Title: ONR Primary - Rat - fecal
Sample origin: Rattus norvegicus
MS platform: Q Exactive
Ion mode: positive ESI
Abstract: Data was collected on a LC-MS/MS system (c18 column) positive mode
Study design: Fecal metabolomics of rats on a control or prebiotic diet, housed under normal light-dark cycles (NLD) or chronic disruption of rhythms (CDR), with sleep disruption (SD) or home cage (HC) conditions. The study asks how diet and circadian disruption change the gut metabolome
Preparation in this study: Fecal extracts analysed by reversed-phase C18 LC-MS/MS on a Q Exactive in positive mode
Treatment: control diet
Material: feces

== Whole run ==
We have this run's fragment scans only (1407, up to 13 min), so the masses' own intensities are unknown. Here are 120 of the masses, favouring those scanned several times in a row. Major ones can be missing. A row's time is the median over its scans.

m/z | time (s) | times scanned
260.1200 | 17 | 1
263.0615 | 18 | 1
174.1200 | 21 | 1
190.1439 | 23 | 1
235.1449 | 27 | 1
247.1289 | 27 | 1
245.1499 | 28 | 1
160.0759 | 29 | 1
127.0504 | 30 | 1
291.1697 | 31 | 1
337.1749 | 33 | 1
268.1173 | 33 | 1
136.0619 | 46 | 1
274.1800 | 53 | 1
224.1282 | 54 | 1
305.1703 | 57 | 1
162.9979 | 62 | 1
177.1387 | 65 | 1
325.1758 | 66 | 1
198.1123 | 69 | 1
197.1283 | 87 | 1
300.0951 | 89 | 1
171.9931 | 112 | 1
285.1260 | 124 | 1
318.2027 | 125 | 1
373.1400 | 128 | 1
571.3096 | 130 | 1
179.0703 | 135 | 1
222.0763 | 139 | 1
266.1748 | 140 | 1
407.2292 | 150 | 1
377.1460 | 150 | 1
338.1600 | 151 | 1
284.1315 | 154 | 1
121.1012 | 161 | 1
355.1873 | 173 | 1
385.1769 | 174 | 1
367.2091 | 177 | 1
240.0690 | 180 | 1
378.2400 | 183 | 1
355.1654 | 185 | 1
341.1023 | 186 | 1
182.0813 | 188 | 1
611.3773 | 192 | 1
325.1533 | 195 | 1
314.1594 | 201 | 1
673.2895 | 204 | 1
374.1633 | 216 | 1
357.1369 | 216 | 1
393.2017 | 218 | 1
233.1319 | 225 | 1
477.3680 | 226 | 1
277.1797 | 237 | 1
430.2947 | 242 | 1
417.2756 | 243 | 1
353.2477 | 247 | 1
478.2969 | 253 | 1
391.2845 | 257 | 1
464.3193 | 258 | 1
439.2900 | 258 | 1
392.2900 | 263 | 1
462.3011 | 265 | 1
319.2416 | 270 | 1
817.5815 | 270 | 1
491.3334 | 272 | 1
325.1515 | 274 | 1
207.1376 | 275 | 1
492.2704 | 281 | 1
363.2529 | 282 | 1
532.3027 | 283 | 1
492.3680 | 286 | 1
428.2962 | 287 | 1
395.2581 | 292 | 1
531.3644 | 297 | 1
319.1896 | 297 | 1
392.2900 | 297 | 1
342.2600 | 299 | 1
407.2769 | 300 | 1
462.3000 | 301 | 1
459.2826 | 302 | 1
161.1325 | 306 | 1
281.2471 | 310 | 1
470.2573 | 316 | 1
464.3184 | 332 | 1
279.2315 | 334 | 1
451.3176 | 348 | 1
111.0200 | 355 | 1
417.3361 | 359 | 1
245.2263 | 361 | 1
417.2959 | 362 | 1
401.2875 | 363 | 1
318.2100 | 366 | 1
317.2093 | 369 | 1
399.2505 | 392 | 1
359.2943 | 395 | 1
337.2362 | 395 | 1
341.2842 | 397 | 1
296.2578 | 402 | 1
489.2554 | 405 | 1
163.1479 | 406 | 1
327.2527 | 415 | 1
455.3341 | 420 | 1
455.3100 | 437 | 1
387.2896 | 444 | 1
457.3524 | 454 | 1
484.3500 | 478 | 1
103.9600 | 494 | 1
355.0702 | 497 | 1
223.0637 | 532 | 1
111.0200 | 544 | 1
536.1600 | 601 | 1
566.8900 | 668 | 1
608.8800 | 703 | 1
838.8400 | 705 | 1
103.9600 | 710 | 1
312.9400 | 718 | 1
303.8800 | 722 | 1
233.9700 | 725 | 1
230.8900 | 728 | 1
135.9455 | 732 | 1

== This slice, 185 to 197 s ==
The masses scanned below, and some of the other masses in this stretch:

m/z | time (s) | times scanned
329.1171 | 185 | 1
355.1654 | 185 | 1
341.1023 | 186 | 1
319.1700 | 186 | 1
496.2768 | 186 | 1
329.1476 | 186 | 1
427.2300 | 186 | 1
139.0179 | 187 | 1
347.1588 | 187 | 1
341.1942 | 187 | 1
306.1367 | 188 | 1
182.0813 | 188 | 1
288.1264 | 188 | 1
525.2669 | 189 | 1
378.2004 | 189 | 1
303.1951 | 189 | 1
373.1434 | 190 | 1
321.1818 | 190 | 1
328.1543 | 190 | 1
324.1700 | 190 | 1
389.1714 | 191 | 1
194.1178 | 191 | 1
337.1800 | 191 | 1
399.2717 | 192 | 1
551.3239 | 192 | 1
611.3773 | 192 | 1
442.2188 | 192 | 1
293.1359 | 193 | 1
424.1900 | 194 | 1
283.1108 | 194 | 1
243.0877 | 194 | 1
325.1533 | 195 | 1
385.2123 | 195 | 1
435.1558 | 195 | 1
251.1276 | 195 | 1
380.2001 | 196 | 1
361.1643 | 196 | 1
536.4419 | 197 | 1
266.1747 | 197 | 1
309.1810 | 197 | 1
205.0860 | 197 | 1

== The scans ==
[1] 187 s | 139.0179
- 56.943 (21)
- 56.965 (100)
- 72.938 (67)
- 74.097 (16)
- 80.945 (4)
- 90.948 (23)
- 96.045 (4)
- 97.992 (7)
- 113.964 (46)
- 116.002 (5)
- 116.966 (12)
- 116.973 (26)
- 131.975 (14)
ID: Likely inorganic or metal-containing ion.

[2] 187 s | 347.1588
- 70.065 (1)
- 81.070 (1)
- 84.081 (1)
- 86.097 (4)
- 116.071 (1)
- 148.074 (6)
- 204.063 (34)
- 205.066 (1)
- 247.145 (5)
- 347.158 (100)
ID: Tentative composition C16H24N2NaO5+. This scan alone may not settle the call.
Peak formulas, by exact mass: m/z 84.081 C5H10N+; m/z 86.097 C5H12N+; m/z 148.074 C7H11NNaO+; m/z 204.063 C9H11NNaO3+; m/z 247.145 C14H19N2O2+; m/z 347.158 precursor

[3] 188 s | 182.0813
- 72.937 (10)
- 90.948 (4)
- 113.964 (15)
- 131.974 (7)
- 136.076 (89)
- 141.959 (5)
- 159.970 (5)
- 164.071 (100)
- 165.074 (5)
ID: Ion C9H12NO3+, likely [M+H]+ of C9H11NO3; structure open.
Peak formulas, by exact mass: m/z 136.076 C8H10NO+ (CH2O2 lost); m/z 164.071 C9H10NO2+ (H2O lost)

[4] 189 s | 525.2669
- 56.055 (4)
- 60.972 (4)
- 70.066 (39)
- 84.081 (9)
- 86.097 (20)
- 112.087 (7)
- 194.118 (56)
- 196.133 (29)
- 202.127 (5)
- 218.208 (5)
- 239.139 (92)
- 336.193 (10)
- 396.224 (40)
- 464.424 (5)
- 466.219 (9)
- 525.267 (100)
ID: Mass differences fit C5H7NO3 to 396.224. By mass alone: 112.087 C5H10N3+, 86.097 C5H12N+, 84.081 C5H10N+, 70.066 C4H8N+. Possible markers: 86.097 (leucine or isoleucine immonium), 70.066 (proline immonium). Tentative formulas, best first: C23H37N6O8+, score 0.08.

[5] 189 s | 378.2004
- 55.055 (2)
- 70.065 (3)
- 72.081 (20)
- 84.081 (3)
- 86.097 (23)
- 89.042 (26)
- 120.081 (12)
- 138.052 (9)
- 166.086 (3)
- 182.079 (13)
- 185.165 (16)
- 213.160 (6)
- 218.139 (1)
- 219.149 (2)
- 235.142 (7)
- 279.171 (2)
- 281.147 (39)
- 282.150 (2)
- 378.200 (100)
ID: By mass alone: 120.081 C8H10N+, 86.097 C5H12N+, 84.081 C5H10N+, 72.081 C4H10N+, 70.065 C4H8N+. Possible markers: 120.081 (phenylalanine immonium), 86.097 (leucine or isoleucine immonium).

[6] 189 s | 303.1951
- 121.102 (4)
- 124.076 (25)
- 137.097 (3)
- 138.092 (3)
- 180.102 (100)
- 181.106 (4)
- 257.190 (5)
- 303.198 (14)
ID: Ion formula C19H27O3+; adduct and structure open. This scan alone may not settle the call. Much of the strong signal is not assigned to this ion.

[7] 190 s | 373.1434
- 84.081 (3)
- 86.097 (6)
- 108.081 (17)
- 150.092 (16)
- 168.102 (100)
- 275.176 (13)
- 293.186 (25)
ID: Mass differences fit SO3 to 293.186. By mass alone: 150.092 C9H12NO+, 108.081 C7H10N+, 86.097 C5H12N+. Tentative formulas, best first: C16H25N2O6S+, score 0.20.

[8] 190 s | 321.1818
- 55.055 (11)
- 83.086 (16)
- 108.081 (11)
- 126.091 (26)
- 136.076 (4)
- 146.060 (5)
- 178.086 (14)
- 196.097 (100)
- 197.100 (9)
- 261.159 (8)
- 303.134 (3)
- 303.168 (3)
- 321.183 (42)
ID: Tentative composition C17H25N2O4+.
Peak formulas, by exact mass: m/z 55.055 C4H7+; m/z 83.086 C6H11+; m/z 108.081 C7H10N+; m/z 126.091 C7H12NO+; m/z 146.060 C9H8NO+; m/z 178.086 C10H12NO2+; m/z 196.097 C10H14NO3+; m/z 261.159 C15H21N2O2+ (C2H4O2 lost); m/z 321.183 precursor

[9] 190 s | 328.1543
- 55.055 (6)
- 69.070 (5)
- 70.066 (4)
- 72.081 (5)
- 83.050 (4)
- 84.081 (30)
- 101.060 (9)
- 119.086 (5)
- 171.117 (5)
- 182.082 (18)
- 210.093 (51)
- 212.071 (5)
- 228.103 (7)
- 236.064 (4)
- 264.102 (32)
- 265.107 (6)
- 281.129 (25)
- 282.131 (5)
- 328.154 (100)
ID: Tentative composition C19H22NO4+.
Peak formulas, by exact mass: m/z 55.055 C4H7+; m/z 69.070 C5H9+; m/z 70.066 C4H8N+; m/z 72.081 C4H10N+; m/z 83.050 C5H7O+; m/z 84.081 C5H10N+; m/z 101.060 C5H9O2+; m/z 119.086 C9H11+; m/z 171.117 C13H15+; m/z 182.082 C9H12NO3+; m/z 210.093 C14H12NO+; m/z 212.071 C13H10NO2+; m/z 228.103 C14H14NO2+; m/z 264.102 C17H14NO2+; m/z 328.154 precursor

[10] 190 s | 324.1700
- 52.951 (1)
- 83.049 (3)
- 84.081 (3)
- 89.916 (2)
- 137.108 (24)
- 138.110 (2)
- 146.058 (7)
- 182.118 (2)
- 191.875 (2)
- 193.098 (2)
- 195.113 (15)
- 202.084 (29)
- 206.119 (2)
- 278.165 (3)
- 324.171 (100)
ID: Tentative composition C19H22N3O2+. This scan alone may not settle the call.
Peak formulas, by exact mass: m/z 83.049 C5H7O+; m/z 84.081 C5H10N+; m/z 137.108 C8H13N2+; m/z 182.118 C10H16NO2+; m/z 193.098 C10H13N2O2+; m/z 195.113 C10H15N2O2+; m/z 278.165 C18H20N3+ (CH2O2 lost); m/z 324.171 precursor
Ranked candidates for C19H21N3O2 [M+H]+: CC(O)C(CCc1cccc2ccccc12)n1cnc(C(N)=O)c1: 12%; not listed: 88%

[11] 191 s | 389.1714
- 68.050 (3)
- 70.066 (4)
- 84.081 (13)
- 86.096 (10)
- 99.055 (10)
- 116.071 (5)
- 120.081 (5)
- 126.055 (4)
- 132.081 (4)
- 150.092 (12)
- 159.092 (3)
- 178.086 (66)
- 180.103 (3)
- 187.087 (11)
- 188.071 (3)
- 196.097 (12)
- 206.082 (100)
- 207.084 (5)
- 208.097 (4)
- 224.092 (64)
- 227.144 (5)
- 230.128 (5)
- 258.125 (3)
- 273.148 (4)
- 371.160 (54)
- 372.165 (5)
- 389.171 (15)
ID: Ion formula C20H25N2O6+; adduct and structure open.
Peak formulas, by exact mass: m/z 70.066 C4H8N+; m/z 84.081 C5H10N+; m/z 86.096 C5H12N+; m/z 99.055 C4H7N2O+; m/z 116.071 C5H10NO2+; m/z 120.081 C8H10N+; m/z 126.055 C6H8NO2+; m/z 150.092 C9H12NO+; m/z 178.086 C10H12NO2+; m/z 187.087 C11H11N2O+; m/z 196.097 C10H14NO3+; m/z 206.082 C11H12NO3+; m/z 208.097 C11H14NO3+; m/z 224.092 C11H14NO4+; m/z 227.144 C16H19O+; m/z 371.160 C20H23N2O5+ (H2O lost); m/z 389.171 precursor

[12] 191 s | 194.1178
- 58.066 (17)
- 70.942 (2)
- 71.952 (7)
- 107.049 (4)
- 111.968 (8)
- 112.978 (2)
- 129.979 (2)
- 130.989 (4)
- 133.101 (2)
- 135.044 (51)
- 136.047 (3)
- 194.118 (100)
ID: Ion C11H16NO2+, likely [M]+ of C11H16NO2; structure open.
Peak formulas, by exact mass: m/z 58.066 C3H8N+; m/z 107.049 C7H7O+ (C4H9NO lost); m/z 135.044 C8H7O2+ (C3H9N lost); m/z 194.118 precursor
Ranked candidates for C11H16NO2 [M]+: (4-carboxyphenyl)methyl-trimethylazanium, C[N+](C)(C)Cc1ccc(C(=O)O)cc1: 48%; (3-carboxyphenyl)methyl-trimethylazanium, C[N+](C)(C)Cc1cccc(C(=O)O)c1: 3%; not listed: 49%

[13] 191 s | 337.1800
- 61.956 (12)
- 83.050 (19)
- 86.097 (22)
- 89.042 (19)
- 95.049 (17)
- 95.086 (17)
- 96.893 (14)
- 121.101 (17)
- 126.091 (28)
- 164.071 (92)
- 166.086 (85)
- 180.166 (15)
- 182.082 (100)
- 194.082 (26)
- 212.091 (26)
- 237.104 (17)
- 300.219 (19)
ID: By mass alone: 121.101 C9H13+, 95.086 C7H11+, 86.097 C5H12N+, 83.050 C5H7O+. Possible markers: 86.097 (leucine or isoleucine immonium).

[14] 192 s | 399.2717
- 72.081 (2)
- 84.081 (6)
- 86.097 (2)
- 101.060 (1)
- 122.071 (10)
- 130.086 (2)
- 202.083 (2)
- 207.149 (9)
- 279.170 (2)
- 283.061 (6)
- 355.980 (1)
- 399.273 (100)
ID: By mass alone: 86.097 C5H12N+, 84.081 C5H10N+, 72.081 C4H10N+. Possible markers: 86.097 (leucine or isoleucine immonium), 84.081 (lysine or pipecolate immonium).

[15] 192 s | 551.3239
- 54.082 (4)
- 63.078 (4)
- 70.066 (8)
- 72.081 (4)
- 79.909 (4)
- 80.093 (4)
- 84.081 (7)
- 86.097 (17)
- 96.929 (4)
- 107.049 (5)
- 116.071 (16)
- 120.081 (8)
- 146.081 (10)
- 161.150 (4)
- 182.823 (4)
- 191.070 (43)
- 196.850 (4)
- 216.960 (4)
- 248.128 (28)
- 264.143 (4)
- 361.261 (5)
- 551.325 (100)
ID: By mass alone: 146.081 C6H12NO3+, 120.081 C8H10N+, 116.071 C5H10NO2+, 86.097 C5H12N+, 84.081 C5H10N+, 72.081 C4H10N+, 70.066 C4H8N+. Possible markers: 120.081 (phenylalanine immonium), 86.097 (leucine or isoleucine immonium), 84.081 (lysine or pipecolate immonium).

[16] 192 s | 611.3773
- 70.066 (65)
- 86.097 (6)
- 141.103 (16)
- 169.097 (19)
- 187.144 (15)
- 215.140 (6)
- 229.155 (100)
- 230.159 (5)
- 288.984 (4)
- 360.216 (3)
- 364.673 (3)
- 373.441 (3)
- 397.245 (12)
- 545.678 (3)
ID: Ion C29H51N6O8+, likely [M+H]+ of C29H50N6O8; structure open. Class: Polypeptides.
Peak formulas, by exact mass: m/z 70.066 C4H8N+; m/z 86.097 C5H12N+; m/z 141.103 C7H13N2O+; m/z 169.097 C8H13N2O2+; m/z 187.144 C9H19N2O2+; m/z 215.140 C10H19N2O3+; m/z 229.155 C11H21N2O3+; m/z 397.245 C19H33N4O5+

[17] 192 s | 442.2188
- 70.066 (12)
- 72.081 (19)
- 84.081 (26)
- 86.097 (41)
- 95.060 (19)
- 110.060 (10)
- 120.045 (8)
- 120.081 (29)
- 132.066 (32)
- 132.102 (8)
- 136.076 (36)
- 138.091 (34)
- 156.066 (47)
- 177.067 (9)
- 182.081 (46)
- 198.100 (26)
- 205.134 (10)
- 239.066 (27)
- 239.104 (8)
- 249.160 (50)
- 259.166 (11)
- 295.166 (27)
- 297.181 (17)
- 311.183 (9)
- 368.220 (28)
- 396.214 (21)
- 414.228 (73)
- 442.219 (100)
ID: Mass differences fit CH2O2 to 396.214, C2H2O3 to 368.220. By mass alone: 132.066 C5H10NO3+, 120.081 C8H10N+, 95.060 C5H7N2+, 86.097 C5H12N+, 84.081 C5H10N+, 72.081 C4H10N+, 70.066 C4H8N+. Possible markers: 120.081 (phenylalanine immonium), 86.097 (leucine or isoleucine immonium), 84.081 (lysine or pipecolate immonium).

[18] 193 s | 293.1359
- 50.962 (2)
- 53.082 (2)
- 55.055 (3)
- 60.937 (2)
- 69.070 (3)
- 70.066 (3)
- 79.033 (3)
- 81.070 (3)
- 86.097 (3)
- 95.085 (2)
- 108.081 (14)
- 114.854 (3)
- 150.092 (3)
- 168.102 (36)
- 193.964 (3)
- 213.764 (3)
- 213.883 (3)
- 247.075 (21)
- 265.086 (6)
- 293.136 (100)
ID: By mass alone: 150.092 C9H12NO+, 108.081 C7H10N+, 95.085 C7H11+, 86.097 C5H12N+, 81.070 C6H9+, 70.066 C4H8N+, 69.070 C5H9+, 55.055 C4H7+.

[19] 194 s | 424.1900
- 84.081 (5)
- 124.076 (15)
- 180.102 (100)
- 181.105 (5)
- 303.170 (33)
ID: By mass alone: 84.081 C5H10N+. Tentative formulas, best first: C20H30N3O5S+, score 0.25.

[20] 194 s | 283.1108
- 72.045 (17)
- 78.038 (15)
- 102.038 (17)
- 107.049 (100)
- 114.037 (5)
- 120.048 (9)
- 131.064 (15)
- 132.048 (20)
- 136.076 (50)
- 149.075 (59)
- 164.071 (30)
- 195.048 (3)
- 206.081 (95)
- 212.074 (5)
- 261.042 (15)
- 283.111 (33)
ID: Ion C13H19N2O3S+, likely [M+H]+ of C13H18N2O3S; structure open.
Peak formulas, by exact mass: m/z 72.045 C3H6NO+; m/z 78.038 C2H8NS+; m/z 102.038 C4H8NS+; m/z 107.049 C7H7O+; m/z 114.037 C5H8NS+; m/z 120.048 C4H10NOS+; m/z 131.064 C5H11N2S+; m/z 132.048 C5H10NOS+; m/z 136.076 C8H10NO+; m/z 149.075 C5H13N2OS+; m/z 164.071 C9H10NO2+; m/z 206.081 C11H12NO3+ (C2H7NS lost); m/z 212.074 C10H14NO2S+ (C3H5NO lost); m/z 283.111 precursor
Ranked candidates for C13H18N2O3S [M+H]+: O=C(CCN=C(O)Cc1ccc(O)cc1)NCCS (in silico): 12%; not listed: 88%

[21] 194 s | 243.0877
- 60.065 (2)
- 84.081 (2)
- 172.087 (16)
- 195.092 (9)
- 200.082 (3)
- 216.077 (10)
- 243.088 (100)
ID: Likely lumichrome, Cc1cc2nc3[nH]c(=O)[nH]c(=O)c3nc2cc1C or a close isomer (C12H10N4O2, [M+H]+). Class: Pteridines and derivatives.
Peak formulas, by exact mass: m/z 172.087 C10H10N3+ (C2HNO2 lost); m/z 200.082 C11H10N3O+ (HNCO lost); m/z 216.077 C11H10N3O2+ (HCN lost); m/z 243.088 precursor
Ranked candidates for C12H10N4O2 [M+H]+: lumichrome, Cc1cc2nc3[nH]c(=O)[nH]c(=O)c3nc2cc1C: 21%; not listed: 79%

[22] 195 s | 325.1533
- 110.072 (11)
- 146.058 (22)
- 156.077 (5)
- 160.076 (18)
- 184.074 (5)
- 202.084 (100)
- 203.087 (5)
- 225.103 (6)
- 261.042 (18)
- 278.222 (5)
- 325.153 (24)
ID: Tentative composition C17H22N2NaO3+. This scan alone may not settle the call.
Peak formulas, by exact mass: m/z 146.058 C7H9NNaO+; m/z 160.076 C10H10NO+; m/z 202.084 C10H13NNaO2+; m/z 225.103 C14H13N2O+; m/z 325.153 precursor

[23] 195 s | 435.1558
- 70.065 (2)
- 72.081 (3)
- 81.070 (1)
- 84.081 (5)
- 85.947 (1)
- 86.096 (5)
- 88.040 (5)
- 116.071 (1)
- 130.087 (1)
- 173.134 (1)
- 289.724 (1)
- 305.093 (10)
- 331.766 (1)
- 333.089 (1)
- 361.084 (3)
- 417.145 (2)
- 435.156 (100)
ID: Ion C19H28N2NaO6S+, likely [M+Na]+ of C19H28N2O6S; structure open. This scan alone may not settle the call.
Peak formulas, by exact mass: m/z 70.065 C4H8N+; m/z 72.081 C4H10N+; m/z 81.070 C6H9+; m/z 84.081 C5H10N+; m/z 86.096 C5H12N+; m/z 88.040 C3H6NO2+; m/z 116.071 C5H10NO2+; m/z 130.087 C6H12NO2+; m/z 305.093 C13H18N2NaO3S+; m/z 333.089 C14H18N2NaO4S+; m/z 361.084 C15H18N2NaO5S+ (C4H10O lost); m/z 417.145 C19H26N2NaO5S+ (H2O lost); m/z 435.156 precursor
Ranked candidates for C19H28N2O6S [M+Na]+: CC(C)(CO)C(O)C(=O)NCCC(=O)NCCSC(=O)C(O)c1ccccc1 (in silico): 13%; CC(C)(CO)C(O)C(=O)NCCC(=O)NCCSC(=O)Cc1ccc(O)cc1 (in silico): 4%; not listed: 83%

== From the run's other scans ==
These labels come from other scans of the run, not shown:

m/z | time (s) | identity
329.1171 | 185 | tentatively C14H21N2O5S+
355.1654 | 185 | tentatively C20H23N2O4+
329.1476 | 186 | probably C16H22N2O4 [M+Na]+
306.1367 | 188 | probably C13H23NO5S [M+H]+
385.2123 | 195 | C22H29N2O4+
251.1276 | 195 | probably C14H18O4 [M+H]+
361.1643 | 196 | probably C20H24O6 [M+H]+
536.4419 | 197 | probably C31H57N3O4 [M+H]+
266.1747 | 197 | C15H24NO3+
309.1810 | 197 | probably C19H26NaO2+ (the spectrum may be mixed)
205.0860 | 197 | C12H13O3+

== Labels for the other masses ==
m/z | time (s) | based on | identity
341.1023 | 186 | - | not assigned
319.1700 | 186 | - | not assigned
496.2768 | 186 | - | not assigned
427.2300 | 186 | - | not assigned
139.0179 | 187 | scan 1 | probably an inorganic or metal-containing ion
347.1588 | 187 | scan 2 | tentatively C16H24N2NaO5+
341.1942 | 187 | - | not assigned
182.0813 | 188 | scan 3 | probably C9H11NO3 [M+H]+
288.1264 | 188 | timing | probably [M+H-H2O]+ of the molecule that gives 306.1367 (C13H23NO5S)
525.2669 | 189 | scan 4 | not assigned
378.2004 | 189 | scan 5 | not assigned
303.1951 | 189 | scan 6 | probably C19H27O3+ (the spectrum may be mixed)
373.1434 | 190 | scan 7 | not assigned
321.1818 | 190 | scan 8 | tentatively C17H25N2O4+
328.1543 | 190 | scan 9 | tentatively C19H22NO4+
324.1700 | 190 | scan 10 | tentatively C19H22N3O2+
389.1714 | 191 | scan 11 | C20H25N2O6+
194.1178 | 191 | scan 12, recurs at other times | probably C11H16NO2 [M]+ (perhaps background, or a peak's tail)
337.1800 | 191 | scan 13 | not assigned
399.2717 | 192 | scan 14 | not assigned
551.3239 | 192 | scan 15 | not assigned
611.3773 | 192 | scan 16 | probably C29H50N6O8 [M+H]+
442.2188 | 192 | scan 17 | not assigned
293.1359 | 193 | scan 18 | not assigned
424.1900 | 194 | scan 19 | not assigned
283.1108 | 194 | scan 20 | probably C13H18N2O3S [M+H]+
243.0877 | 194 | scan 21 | likely lumichrome or an isomer, C12H10N4O2 [M+H]+
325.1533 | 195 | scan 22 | tentatively C17H22N2NaO3+
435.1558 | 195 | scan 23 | probably C19H28N2O6S [M+Na]+
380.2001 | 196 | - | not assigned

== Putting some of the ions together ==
- At 188 s, 2 masses probably come from one molecule, C13H23NO5S: 306.1367 [M+H]+ and 288.1264 [M+H-H2O]+.